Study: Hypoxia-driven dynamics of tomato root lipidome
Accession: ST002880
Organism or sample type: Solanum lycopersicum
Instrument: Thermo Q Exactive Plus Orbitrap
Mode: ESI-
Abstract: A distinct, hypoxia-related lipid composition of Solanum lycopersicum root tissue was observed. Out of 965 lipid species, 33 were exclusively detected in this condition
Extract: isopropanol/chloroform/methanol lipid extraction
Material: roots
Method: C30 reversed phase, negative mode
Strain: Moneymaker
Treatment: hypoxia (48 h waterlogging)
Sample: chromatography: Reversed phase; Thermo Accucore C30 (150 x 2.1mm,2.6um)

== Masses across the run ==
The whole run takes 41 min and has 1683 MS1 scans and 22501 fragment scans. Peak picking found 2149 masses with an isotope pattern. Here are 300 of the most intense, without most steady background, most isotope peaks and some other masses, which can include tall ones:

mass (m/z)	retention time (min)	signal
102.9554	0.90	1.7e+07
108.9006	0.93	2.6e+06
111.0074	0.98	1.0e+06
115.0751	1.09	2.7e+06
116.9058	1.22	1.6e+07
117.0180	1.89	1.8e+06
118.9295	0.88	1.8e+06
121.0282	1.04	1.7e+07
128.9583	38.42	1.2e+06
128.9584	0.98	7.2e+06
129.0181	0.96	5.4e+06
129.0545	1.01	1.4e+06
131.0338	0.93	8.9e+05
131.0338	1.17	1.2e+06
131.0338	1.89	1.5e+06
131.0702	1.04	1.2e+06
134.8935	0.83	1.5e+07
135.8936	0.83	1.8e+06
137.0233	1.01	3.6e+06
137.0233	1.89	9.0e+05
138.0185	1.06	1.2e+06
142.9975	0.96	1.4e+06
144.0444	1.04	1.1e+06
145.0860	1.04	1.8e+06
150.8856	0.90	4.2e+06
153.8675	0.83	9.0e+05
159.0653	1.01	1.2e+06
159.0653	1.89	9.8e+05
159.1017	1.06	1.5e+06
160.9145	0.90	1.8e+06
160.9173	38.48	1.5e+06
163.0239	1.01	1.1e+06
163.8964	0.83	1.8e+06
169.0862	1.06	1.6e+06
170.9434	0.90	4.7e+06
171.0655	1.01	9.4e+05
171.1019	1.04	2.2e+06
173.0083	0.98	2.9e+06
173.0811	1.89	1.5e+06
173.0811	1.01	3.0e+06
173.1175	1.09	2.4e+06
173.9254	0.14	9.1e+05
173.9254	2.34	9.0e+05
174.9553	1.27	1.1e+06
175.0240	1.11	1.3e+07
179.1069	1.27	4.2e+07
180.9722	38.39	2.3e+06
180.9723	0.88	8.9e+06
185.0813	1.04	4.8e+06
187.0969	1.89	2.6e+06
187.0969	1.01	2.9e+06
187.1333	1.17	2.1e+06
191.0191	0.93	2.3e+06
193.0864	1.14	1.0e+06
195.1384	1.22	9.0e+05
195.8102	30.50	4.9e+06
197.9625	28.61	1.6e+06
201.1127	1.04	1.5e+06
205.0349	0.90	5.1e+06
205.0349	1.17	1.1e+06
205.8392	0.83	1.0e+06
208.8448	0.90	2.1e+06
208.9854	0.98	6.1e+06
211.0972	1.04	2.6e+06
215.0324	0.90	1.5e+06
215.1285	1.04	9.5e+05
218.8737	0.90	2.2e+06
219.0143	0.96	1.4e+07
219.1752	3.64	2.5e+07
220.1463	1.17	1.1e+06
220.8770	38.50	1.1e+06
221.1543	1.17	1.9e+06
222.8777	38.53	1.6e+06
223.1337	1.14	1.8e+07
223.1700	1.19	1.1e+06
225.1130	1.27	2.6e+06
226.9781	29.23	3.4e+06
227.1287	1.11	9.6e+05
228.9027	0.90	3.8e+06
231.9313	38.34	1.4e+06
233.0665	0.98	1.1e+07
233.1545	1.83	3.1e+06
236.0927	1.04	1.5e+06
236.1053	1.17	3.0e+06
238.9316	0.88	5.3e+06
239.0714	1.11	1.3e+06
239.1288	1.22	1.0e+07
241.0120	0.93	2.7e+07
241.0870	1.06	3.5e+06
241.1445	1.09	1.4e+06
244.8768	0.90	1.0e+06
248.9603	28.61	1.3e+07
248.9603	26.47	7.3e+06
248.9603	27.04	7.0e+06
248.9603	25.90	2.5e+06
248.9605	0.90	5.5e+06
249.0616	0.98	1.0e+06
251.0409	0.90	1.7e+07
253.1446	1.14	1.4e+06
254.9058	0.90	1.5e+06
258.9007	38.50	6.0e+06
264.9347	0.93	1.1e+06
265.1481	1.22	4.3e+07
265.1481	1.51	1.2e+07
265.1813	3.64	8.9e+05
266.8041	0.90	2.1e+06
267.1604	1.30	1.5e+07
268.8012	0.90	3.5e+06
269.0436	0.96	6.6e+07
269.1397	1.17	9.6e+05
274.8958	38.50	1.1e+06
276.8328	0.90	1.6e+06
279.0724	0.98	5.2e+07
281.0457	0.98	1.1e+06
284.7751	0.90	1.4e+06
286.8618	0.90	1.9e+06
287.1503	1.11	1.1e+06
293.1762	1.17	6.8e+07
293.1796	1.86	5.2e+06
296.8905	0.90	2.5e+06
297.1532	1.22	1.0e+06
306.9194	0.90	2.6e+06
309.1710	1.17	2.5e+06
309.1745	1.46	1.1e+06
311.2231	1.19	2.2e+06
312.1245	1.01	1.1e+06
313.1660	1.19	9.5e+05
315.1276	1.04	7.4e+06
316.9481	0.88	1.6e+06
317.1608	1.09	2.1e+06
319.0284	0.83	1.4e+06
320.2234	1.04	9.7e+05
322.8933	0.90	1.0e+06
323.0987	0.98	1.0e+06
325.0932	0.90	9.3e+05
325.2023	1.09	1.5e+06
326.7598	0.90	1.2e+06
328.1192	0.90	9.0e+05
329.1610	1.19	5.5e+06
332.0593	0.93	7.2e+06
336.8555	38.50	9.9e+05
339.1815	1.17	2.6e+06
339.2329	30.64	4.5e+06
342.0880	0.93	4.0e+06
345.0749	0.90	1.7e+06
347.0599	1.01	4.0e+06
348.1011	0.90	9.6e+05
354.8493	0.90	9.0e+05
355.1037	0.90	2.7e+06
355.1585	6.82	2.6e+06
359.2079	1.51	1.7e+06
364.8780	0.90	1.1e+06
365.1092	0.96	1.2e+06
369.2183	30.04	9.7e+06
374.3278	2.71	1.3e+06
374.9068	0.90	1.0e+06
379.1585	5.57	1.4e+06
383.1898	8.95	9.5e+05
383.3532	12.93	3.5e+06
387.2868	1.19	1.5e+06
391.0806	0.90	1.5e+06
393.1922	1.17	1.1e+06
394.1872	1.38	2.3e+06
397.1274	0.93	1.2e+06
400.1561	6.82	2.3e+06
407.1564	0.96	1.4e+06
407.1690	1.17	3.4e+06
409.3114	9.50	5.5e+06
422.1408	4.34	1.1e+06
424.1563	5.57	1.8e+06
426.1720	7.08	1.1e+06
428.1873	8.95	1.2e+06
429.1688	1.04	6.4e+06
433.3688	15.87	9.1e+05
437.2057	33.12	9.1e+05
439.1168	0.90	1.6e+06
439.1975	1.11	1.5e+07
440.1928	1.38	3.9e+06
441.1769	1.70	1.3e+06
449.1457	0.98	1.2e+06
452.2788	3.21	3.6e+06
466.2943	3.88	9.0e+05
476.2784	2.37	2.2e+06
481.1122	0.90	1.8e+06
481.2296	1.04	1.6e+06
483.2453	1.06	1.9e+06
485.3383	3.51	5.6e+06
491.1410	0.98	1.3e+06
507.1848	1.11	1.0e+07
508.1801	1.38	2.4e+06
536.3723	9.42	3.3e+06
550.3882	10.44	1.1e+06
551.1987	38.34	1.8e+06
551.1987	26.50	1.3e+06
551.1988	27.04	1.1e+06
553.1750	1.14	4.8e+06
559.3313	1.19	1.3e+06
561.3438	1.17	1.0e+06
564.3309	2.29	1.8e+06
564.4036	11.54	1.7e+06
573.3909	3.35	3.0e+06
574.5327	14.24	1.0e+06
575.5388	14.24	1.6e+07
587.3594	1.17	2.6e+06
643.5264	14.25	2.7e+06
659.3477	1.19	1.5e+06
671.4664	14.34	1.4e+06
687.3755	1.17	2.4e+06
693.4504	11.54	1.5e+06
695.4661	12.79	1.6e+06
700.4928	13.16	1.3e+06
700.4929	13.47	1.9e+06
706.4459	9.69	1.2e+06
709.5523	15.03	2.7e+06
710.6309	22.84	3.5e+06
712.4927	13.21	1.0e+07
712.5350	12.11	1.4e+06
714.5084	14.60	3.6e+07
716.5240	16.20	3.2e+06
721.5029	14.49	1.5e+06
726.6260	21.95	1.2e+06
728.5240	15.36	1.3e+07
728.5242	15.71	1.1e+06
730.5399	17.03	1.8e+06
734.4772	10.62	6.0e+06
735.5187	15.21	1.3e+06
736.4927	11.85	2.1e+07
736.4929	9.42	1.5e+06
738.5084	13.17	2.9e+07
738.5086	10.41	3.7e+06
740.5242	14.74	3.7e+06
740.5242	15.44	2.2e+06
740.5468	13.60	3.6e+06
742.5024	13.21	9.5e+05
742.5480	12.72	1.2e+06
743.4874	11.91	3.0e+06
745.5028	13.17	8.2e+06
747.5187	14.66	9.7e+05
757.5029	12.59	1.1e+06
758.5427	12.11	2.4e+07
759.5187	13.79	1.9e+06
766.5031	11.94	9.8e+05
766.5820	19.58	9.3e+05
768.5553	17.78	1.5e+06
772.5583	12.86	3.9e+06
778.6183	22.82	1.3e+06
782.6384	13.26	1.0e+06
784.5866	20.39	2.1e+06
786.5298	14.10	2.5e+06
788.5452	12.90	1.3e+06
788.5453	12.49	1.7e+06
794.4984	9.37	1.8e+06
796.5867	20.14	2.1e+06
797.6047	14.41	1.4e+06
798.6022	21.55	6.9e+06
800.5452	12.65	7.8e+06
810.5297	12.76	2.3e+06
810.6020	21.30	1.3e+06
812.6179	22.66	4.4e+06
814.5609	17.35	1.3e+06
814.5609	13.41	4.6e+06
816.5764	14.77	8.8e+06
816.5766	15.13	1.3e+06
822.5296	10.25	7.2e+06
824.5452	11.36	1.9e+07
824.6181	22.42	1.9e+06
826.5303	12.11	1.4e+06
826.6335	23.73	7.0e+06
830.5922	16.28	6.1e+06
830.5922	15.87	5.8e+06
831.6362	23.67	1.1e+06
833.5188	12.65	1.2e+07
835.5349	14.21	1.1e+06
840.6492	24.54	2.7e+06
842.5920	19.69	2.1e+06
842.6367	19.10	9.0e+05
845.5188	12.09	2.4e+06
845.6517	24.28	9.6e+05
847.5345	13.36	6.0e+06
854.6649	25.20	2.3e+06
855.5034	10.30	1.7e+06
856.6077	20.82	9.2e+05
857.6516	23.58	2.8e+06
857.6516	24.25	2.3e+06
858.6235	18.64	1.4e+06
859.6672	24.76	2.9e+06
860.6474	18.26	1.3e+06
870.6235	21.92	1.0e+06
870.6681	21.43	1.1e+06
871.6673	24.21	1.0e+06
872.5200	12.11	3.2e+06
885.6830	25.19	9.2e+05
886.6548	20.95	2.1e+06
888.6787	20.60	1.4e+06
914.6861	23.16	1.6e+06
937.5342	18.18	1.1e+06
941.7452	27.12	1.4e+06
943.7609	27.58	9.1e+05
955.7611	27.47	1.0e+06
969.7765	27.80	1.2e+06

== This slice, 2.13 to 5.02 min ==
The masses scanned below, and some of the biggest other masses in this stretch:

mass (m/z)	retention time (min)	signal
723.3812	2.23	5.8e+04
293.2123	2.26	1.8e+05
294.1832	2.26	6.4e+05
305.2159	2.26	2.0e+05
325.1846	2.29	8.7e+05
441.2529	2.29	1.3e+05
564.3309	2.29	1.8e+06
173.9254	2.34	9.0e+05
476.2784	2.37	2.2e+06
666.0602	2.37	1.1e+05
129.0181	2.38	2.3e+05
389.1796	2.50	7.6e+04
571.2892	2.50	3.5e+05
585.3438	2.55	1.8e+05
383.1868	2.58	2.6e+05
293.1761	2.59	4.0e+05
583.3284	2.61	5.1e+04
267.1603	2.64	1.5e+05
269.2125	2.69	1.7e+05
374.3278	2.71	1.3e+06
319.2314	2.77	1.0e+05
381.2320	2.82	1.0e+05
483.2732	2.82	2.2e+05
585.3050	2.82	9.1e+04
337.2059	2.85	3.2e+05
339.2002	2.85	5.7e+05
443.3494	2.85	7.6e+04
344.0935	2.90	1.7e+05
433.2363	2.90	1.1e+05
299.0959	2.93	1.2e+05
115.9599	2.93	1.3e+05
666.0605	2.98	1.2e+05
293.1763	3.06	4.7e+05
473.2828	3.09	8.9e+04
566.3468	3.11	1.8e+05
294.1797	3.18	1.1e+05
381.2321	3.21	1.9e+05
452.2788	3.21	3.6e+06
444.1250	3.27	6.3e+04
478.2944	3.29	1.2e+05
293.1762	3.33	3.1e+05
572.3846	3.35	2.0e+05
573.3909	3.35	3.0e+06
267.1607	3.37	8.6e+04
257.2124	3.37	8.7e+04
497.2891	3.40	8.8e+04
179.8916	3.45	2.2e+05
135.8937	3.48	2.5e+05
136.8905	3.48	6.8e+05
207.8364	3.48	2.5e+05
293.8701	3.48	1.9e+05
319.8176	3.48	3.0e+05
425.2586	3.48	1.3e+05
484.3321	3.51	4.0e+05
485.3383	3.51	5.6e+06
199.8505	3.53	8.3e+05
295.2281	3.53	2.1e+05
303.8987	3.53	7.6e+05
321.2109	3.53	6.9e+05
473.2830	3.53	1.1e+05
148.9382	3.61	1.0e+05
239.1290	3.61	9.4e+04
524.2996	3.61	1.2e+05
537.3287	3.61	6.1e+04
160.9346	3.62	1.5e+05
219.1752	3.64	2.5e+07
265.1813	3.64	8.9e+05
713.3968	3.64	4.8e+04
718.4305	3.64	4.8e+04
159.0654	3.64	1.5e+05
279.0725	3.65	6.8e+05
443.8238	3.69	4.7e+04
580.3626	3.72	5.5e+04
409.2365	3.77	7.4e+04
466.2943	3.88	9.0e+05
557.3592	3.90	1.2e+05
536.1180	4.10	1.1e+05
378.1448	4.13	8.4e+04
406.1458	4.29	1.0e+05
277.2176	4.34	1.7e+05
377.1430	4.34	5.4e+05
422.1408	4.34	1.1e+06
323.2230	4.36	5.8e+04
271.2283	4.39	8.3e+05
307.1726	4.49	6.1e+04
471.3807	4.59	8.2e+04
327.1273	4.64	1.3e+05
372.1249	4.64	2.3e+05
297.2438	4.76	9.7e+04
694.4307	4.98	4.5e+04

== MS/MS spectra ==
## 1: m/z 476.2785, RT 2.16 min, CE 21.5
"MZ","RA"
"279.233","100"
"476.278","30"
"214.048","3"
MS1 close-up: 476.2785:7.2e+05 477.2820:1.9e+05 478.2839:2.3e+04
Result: C23H43NO7P-; most likely C23H44NO7P as [M-H]-. No structure assigned. Estimated probability 1.00. Likely class: Glycerophospholipids.
Peak formulas, by exact mass:
476.278 precursor
279.233 C18H31O2-

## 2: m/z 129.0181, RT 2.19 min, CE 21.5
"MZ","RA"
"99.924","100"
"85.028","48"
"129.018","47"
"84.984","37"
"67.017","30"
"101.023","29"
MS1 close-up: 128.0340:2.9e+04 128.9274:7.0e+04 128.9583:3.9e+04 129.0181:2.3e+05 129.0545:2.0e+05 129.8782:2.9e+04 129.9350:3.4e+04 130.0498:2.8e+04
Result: Likely inorganic or metal-containing ion. A better scan would help confirm this. Estimated probability 0.78. The spectrum may be mixed.

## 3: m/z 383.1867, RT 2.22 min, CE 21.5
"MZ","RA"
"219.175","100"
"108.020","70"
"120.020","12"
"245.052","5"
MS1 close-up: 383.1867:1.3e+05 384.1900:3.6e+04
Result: Tentative composition C23H27O5-. Estimated probability 0.78.
Peak formulas, by exact mass:
219.175 C15H23O-

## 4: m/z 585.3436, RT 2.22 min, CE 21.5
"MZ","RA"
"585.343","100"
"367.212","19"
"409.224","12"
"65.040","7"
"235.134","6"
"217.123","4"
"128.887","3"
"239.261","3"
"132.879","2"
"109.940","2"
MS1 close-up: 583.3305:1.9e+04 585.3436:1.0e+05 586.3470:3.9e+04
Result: Composition C34H49O8-; not identified further. Estimated probability 1.00. Likely class: Benzene and substituted derivatives.
Peak formulas, by exact mass:
585.343 precursor
409.224 C22H33O7-
367.212 C20H31O6-
235.134 C14H19O3-
217.123 C14H17O2-
65.040 C5H5-

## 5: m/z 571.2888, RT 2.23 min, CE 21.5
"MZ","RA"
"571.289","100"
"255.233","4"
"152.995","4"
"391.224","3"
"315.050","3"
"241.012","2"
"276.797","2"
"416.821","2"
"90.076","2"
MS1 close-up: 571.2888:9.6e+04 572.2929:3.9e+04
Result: Lipid: LPI 16:0 (C25H49O12P, [M-H]-). Branching and the place of the chain on the backbone are not determined.
Peak formulas, by exact mass:
571.289 precursor
255.233 C16H31O2-
241.012 C6H10O8P-
152.995 C3H6O5P-

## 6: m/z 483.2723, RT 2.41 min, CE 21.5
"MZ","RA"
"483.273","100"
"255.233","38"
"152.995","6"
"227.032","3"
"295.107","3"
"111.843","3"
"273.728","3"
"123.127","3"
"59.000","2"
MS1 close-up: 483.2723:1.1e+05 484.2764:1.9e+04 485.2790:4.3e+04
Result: Level 3: LPG 16:0 | C22H45O9P | [M-H]-.
Peak formulas, by exact mass:
483.273 precursor
255.233 C16H31O2-
227.032 C6H12O7P-
152.995 C3H6O5P-

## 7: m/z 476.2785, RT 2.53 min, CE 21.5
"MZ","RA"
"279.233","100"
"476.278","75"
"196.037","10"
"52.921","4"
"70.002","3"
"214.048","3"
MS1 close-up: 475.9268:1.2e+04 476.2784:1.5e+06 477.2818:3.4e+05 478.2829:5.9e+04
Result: Lipid: LPE 18:2 (C23H44NO7P, [M-H]-). Double-bond position and branching are not determined.
Peak formulas, by exact mass:
476.278 precursor
279.233 C18H31O2-
196.037 C5H11NO5P-

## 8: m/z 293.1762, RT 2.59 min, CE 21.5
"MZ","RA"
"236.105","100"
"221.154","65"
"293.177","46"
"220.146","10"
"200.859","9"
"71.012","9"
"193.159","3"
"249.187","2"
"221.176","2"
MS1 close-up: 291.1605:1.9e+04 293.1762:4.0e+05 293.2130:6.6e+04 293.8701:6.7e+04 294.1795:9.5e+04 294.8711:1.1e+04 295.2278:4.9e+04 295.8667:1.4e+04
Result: Composition C17H25O4-; not identified further. Estimated probability 1.00.
Peak formulas, by exact mass:
293.177 precursor
236.105 C13H16O4-•
221.154 C14H21O2- (loss of C3H4O2)
220.146 C14H20O2-•

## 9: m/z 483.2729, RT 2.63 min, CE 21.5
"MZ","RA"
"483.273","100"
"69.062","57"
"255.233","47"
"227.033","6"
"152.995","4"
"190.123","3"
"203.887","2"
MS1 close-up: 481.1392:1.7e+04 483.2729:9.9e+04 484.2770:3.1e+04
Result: LPG 16:0, C22H45O9P, [M-H]-; lysophosphatidylglycerol by its class-specific fragments.
Peak formulas, by exact mass:
483.273 precursor
255.233 C16H31O2-
227.033 C6H12O7P-

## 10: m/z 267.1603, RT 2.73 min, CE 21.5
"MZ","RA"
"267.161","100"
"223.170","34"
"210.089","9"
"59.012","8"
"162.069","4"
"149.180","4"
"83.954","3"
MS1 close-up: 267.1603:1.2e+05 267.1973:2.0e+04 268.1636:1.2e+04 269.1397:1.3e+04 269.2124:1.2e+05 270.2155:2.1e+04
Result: Composition C15H23O4-; not identified further. Estimated probability 0.99.
Peak formulas, by exact mass:
267.161 precursor
223.170 C14H23O2- (loss of CO2)
162.069 C10H10O2-•

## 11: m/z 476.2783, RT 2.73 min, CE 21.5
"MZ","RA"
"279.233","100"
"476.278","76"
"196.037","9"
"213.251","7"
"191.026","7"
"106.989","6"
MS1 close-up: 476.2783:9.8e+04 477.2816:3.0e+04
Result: [M-H]- of LPE 18:2, C23H44NO7P (rule-based lipid annotation).
Peak formulas, by exact mass:
476.278 precursor
279.233 C18H31O2-
196.037 C5H11NO5P-
106.989 C2H4O3P-

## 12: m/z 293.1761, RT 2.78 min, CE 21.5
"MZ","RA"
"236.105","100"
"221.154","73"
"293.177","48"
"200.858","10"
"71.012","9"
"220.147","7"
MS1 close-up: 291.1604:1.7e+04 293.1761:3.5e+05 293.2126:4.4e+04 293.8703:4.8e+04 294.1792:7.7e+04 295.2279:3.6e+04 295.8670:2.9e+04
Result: C17H25O4-; most likely C17H26O4 as [M-H]-. No structure assigned. Estimated probability 0.99.
Peak formulas, by exact mass:
293.177 precursor
236.105 C13H16O4-•
221.154 C14H21O2- (loss of C3H4O2)
Candidates for C17H26O4 [M-H]-, with the chance of each:
CC(C)(C)C1=CC(O)(CCC(=O)O)C=C(C(C)(C)C)C1=O: 37%
CCOC(=O)C1=CC(O)(C(C)(C)C)C(=O)C(C(C)(C)C)=C1: 4%
(3,5-ditert-butyl-4-hydroxyphenyl) 3-hydroxypropanoate, CC(C)(C)c1cc(OC(=O)CCO)cc(C(C)(C)C)c1O: 4%
none of these: 55%

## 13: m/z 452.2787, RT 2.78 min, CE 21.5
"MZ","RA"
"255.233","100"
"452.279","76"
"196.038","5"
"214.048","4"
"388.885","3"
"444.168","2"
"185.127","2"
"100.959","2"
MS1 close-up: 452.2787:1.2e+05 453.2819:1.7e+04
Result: Lipid: LPE 16:0 (C21H44NO7P, [M-H]-).
Peak formulas, by exact mass:
452.279 precursor
255.233 C16H31O2-
196.038 C5H11NO5P-

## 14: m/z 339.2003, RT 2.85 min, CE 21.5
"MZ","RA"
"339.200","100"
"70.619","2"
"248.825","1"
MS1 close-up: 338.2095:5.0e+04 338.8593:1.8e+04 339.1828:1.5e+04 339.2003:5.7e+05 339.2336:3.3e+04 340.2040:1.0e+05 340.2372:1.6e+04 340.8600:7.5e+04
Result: Tentative composition C19H31O3S-. A better scan would help confirm this.

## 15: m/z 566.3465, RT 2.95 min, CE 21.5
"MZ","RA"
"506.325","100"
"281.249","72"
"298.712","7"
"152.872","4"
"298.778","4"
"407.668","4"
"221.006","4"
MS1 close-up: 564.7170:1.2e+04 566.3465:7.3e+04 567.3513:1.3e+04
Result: LPC 18:1, C26H52NO7P, [M+HCOO]-; lysophosphatidylcholine by its class-specific fragments. Double-bond position and branching are not determined.
Peak formulas, by exact mass:
506.325 C25H49NO7P- (loss of C2H4O2)
281.249 C18H33O2-

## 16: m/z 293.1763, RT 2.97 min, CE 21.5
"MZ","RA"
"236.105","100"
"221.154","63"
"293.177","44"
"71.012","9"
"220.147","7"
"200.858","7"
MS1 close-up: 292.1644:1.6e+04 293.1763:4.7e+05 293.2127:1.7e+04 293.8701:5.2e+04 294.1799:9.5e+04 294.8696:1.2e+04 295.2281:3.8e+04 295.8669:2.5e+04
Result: C17H25O4-; most likely C17H26O4 as [M-H]-. No structure assigned. Estimated probability 0.99.
Peak formulas, by exact mass:
293.177 precursor
236.105 C13H16O4-•
221.154 C14H21O2- (loss of C3H4O2)
Candidates for C17H26O4 [M-H]-, with the chance of each:
CC(C)(C)C1=CC(O)(CCC(=O)O)C=C(C(C)(C)C)C1=O: 37%
CCOC(=O)C1=CC(O)(C(C)(C)C)C(=O)C(C(C)(C)C)=C1: 4%
(3,5-ditert-butyl-4-hydroxyphenyl) 3-hydroxypropanoate, CC(C)(C)c1cc(OC(=O)CCO)cc(C(C)(C)C)c1O: 4%
none of these: 55%

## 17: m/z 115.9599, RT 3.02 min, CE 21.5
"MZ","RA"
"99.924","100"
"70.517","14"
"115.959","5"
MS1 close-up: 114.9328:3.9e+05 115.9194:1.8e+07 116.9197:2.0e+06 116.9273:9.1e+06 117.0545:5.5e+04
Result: Likely inorganic or metal-containing ion. A better scan would help confirm this. Estimated probability 0.78. The spectrum may be mixed.

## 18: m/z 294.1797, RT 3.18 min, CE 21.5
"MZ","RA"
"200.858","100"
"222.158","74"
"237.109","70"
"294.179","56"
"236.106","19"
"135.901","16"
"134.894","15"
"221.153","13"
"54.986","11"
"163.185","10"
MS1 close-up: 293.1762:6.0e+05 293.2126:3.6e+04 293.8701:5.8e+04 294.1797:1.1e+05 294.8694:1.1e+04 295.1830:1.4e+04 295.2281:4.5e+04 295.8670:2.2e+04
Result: Composition C17H25O4-; not identified further. What was isolated is the M+1 isotope of that ion.

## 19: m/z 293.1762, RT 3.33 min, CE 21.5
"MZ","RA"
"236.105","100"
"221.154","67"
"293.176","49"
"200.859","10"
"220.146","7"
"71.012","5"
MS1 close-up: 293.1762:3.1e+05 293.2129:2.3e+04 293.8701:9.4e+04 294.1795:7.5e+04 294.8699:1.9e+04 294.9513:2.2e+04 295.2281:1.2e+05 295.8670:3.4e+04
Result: C17H25O4-; most likely C17H26O4 as [M-H]-. No structure assigned. Estimated probability 0.99.
Peak formulas, by exact mass:
293.176 precursor
236.105 C13H16O4-•
221.154 C14H21O2- (loss of C3H4O2)
Candidates for C17H26O4 [M-H]-, with the chance of each:
CC(C)(C)C1=CC(O)(CCC(=O)O)C=C(C(C)(C)C)C1=O: 37%
CCOC(=O)C1=CC(O)(C(C)(C)C)C(=O)C(C(C)(C)C)=C1: 4%
(3,5-ditert-butyl-4-hydroxyphenyl) 3-hydroxypropanoate, CC(C)(C)c1cc(OC(=O)CCO)cc(C(C)(C)C)c1O: 4%
none of these: 55%

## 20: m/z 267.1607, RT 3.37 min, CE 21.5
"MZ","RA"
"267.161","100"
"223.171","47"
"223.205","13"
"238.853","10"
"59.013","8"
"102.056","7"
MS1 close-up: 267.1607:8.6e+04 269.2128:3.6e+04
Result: Tentative composition C15H23O4-. Estimated probability 0.68.
Peak formulas, by exact mass:
267.161 precursor
223.171 C14H23O2- (loss of CO2)

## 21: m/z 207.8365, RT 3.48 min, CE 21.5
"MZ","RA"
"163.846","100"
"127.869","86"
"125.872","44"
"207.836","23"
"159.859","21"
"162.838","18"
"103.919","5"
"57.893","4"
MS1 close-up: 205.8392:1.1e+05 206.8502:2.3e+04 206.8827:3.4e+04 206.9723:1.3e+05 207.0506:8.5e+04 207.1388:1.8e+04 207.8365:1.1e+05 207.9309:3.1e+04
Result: Likely inorganic or metal-containing ion. Estimated probability 0.80.

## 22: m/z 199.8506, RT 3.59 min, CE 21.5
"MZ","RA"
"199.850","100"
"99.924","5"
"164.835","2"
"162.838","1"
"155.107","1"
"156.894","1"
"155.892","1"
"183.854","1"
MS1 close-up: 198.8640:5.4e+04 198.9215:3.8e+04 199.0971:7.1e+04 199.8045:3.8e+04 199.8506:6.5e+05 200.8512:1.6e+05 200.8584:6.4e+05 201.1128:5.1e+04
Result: Likely inorganic or metal-containing ion. Estimated probability 0.80.

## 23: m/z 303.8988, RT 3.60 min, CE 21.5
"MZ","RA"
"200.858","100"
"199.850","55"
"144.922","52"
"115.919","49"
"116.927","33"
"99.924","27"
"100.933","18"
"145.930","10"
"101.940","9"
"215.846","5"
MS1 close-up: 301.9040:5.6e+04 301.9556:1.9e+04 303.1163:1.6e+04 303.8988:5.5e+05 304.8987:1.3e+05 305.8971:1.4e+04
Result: Likely inorganic or metal-containing ion. Estimated probability 0.80.

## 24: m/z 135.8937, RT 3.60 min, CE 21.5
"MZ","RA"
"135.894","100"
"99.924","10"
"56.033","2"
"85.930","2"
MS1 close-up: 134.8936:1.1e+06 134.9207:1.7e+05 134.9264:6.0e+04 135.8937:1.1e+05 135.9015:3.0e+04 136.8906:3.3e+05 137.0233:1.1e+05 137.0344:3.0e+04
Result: Likely inorganic or metal-containing ion. A better scan would help confirm this. Estimated probability 0.78.

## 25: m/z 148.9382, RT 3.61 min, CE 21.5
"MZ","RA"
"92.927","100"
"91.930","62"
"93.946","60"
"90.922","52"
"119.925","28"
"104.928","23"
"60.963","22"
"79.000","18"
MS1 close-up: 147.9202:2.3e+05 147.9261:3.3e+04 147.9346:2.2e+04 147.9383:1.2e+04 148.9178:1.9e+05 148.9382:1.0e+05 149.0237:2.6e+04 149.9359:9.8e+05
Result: Likely inorganic or metal-containing ion. Estimated probability 0.80. The spectrum may be mixed.

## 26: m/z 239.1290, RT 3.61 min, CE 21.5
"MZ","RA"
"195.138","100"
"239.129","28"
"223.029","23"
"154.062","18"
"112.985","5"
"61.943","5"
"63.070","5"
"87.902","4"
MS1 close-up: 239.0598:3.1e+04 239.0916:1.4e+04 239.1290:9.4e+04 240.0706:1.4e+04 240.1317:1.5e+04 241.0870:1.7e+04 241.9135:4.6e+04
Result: C13H19O4-; most likely C13H20O4 as [M-H]-. No structure assigned. A better scan would help confirm this. Estimated probability 0.92.
Peak formulas, by exact mass:
239.129 precursor
195.138 C12H19O2- (loss of CO2)
Candidates for C13H20O4 [M-H]-, with the chance of each:
CC(C)CC(=O)C1=C(O)C(CC(C)C)OC1=O: 6%
CC(C)(C)C(=O)C1(O)OC(=O)C=C1C(C)(C)C (in silico): 6%
none of these: 88%

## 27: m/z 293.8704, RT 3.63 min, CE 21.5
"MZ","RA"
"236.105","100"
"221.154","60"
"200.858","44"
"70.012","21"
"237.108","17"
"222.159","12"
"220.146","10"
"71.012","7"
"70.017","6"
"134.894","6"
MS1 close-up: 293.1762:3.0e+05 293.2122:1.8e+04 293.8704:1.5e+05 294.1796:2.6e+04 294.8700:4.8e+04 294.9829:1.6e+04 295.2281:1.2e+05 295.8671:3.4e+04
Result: Likely inorganic or metal-containing ion. Estimated probability 0.80. The spectrum may be mixed.

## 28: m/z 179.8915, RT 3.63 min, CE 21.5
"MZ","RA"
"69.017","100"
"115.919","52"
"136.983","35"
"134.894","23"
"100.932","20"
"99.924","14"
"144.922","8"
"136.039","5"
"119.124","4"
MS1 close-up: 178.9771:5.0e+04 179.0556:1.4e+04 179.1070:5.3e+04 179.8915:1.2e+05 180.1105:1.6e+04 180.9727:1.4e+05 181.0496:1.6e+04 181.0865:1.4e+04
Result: Likely inorganic or metal-containing ion. Estimated probability 0.80.

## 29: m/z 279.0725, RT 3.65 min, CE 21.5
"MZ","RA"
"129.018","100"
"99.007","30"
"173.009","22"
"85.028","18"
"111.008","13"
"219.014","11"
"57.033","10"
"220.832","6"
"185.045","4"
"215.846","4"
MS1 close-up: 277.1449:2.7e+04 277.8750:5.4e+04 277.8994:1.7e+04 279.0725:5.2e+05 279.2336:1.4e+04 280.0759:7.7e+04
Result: Composition C10H15O9-; not identified further.

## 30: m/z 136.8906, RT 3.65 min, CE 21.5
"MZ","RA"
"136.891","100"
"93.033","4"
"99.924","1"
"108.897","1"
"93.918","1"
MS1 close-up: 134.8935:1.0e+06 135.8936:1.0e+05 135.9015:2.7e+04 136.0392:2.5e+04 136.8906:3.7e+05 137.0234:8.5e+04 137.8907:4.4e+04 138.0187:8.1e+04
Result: Likely inorganic or metal-containing ion. A better scan would help confirm this. Estimated probability 0.78.

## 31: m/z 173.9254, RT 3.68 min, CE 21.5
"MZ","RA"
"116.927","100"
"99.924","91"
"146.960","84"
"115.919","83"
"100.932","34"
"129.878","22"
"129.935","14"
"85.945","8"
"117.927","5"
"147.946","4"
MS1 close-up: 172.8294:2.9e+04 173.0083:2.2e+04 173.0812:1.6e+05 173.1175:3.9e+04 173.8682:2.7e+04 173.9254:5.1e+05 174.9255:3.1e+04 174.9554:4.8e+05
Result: Likely inorganic or metal-containing ion. Estimated probability 0.80.

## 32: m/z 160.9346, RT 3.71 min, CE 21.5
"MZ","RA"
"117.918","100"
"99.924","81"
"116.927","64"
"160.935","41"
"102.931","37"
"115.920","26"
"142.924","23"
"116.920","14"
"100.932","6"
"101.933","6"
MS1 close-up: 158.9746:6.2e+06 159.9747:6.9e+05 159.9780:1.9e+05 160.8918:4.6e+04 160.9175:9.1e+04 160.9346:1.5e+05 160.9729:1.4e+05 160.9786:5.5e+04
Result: Likely inorganic or metal-containing ion. Estimated probability 0.80. The spectrum may be mixed.

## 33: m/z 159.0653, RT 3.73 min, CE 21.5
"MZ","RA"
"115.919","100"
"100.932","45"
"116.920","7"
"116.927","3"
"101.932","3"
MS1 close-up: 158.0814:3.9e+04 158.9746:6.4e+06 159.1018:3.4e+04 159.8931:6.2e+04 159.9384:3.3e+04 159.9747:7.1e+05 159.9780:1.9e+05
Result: Likely inorganic or metal-containing ion. Estimated probability 0.80. The spectrum may be mixed.

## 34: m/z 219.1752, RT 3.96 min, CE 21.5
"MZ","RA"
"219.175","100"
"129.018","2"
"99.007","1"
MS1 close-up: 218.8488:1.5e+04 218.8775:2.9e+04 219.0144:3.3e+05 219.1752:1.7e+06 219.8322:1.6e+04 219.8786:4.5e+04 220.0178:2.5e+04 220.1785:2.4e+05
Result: Tentative composition C15H23O-. A better scan would help confirm this.

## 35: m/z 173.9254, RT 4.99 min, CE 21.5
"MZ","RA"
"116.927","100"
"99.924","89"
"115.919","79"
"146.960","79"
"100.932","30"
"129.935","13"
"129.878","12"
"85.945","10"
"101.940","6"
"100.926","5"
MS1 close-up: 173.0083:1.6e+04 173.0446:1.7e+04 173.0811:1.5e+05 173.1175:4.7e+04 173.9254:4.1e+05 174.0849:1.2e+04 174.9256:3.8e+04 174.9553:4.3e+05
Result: Likely inorganic or metal-containing ion. Estimated probability 0.80.

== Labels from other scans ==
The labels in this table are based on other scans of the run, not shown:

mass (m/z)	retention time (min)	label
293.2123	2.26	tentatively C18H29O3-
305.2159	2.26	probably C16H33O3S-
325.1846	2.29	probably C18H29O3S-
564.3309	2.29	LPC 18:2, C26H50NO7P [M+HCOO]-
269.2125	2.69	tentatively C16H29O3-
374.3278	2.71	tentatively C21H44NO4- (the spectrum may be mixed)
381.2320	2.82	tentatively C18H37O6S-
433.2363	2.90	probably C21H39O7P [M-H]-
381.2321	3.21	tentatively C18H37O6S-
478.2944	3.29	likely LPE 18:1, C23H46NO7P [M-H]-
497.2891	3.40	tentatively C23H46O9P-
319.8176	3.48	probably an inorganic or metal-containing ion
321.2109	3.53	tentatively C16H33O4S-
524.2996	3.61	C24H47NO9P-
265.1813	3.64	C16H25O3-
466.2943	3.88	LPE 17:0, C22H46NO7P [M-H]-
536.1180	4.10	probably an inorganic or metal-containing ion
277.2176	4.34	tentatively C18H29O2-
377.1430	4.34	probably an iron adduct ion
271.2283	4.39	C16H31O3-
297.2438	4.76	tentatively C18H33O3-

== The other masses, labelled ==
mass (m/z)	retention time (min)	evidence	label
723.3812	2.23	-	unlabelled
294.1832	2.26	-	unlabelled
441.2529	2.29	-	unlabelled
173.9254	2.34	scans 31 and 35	probably an inorganic or metal-containing ion
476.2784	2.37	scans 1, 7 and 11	LPE 18:2, C23H44NO7P [M-H]-
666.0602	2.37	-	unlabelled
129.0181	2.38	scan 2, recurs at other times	probably an inorganic or metal-containing ion (perhaps background, or a peak's tail)
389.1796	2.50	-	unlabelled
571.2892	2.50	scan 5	LPI 16:0, C25H49O12P [M-H]-
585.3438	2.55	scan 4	C34H49O8-
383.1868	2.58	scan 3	tentatively C23H27O5-
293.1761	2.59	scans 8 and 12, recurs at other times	probably C17H26O4 [M-H]- (perhaps background, or a peak's tail)
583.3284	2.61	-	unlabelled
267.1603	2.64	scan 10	C15H23O4-
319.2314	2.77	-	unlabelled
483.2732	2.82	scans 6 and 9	LPG 16:0, C22H45O9P [M-H]-
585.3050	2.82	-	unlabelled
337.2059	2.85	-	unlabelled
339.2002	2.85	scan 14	tentatively C19H31O3S-
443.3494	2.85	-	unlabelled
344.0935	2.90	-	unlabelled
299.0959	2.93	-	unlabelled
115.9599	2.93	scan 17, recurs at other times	probably an inorganic or metal-containing ion (perhaps background, or a peak's tail)
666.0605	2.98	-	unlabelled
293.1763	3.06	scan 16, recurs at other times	probably C17H26O4 [M-H]- (perhaps background, or a peak's tail)
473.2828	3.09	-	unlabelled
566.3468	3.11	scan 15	LPC 18:1, C26H52NO7P [M+HCOO]-
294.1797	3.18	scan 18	perhaps an isotope peak of C17H25O4-
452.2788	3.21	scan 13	LPE 16:0, C21H44NO7P [M-H]-
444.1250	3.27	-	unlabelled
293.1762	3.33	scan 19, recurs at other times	probably C17H26O4 [M-H]- (perhaps background, or a peak's tail)
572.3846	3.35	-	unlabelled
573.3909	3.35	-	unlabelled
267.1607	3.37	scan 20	tentatively C15H23O4-
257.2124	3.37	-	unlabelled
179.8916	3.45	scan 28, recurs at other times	probably an inorganic or metal-containing ion (perhaps background, or a peak's tail)
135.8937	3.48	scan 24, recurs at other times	probably an inorganic or metal-containing ion (perhaps background, or a peak's tail)
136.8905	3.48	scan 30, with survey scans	probably an isotope peak of 134.8935
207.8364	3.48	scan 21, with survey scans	probably an isotope peak of 205.8393
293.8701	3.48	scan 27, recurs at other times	probably an inorganic or metal-containing ion (perhaps background, or a peak's tail)
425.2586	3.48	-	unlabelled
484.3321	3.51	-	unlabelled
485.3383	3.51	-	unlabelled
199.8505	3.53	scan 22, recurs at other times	probably an inorganic or metal-containing ion (perhaps background, or a peak's tail)
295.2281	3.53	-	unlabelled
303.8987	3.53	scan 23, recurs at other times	probably an inorganic or metal-containing ion (perhaps background, or a peak's tail)
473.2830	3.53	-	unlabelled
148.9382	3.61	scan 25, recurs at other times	probably an inorganic or metal-containing ion (perhaps background, or a peak's tail)
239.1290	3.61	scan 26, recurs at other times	probably C13H20O4 [M-H]- (perhaps background, or a peak's tail)
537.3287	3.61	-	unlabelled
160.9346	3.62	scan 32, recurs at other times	probably an inorganic or metal-containing ion (perhaps background, or a peak's tail)
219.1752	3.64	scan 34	tentatively C15H23O-
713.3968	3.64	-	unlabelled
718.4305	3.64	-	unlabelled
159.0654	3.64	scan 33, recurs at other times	probably an inorganic or metal-containing ion (perhaps background, or a peak's tail)
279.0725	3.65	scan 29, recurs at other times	probably C10H15O9- (perhaps background, or a peak's tail)
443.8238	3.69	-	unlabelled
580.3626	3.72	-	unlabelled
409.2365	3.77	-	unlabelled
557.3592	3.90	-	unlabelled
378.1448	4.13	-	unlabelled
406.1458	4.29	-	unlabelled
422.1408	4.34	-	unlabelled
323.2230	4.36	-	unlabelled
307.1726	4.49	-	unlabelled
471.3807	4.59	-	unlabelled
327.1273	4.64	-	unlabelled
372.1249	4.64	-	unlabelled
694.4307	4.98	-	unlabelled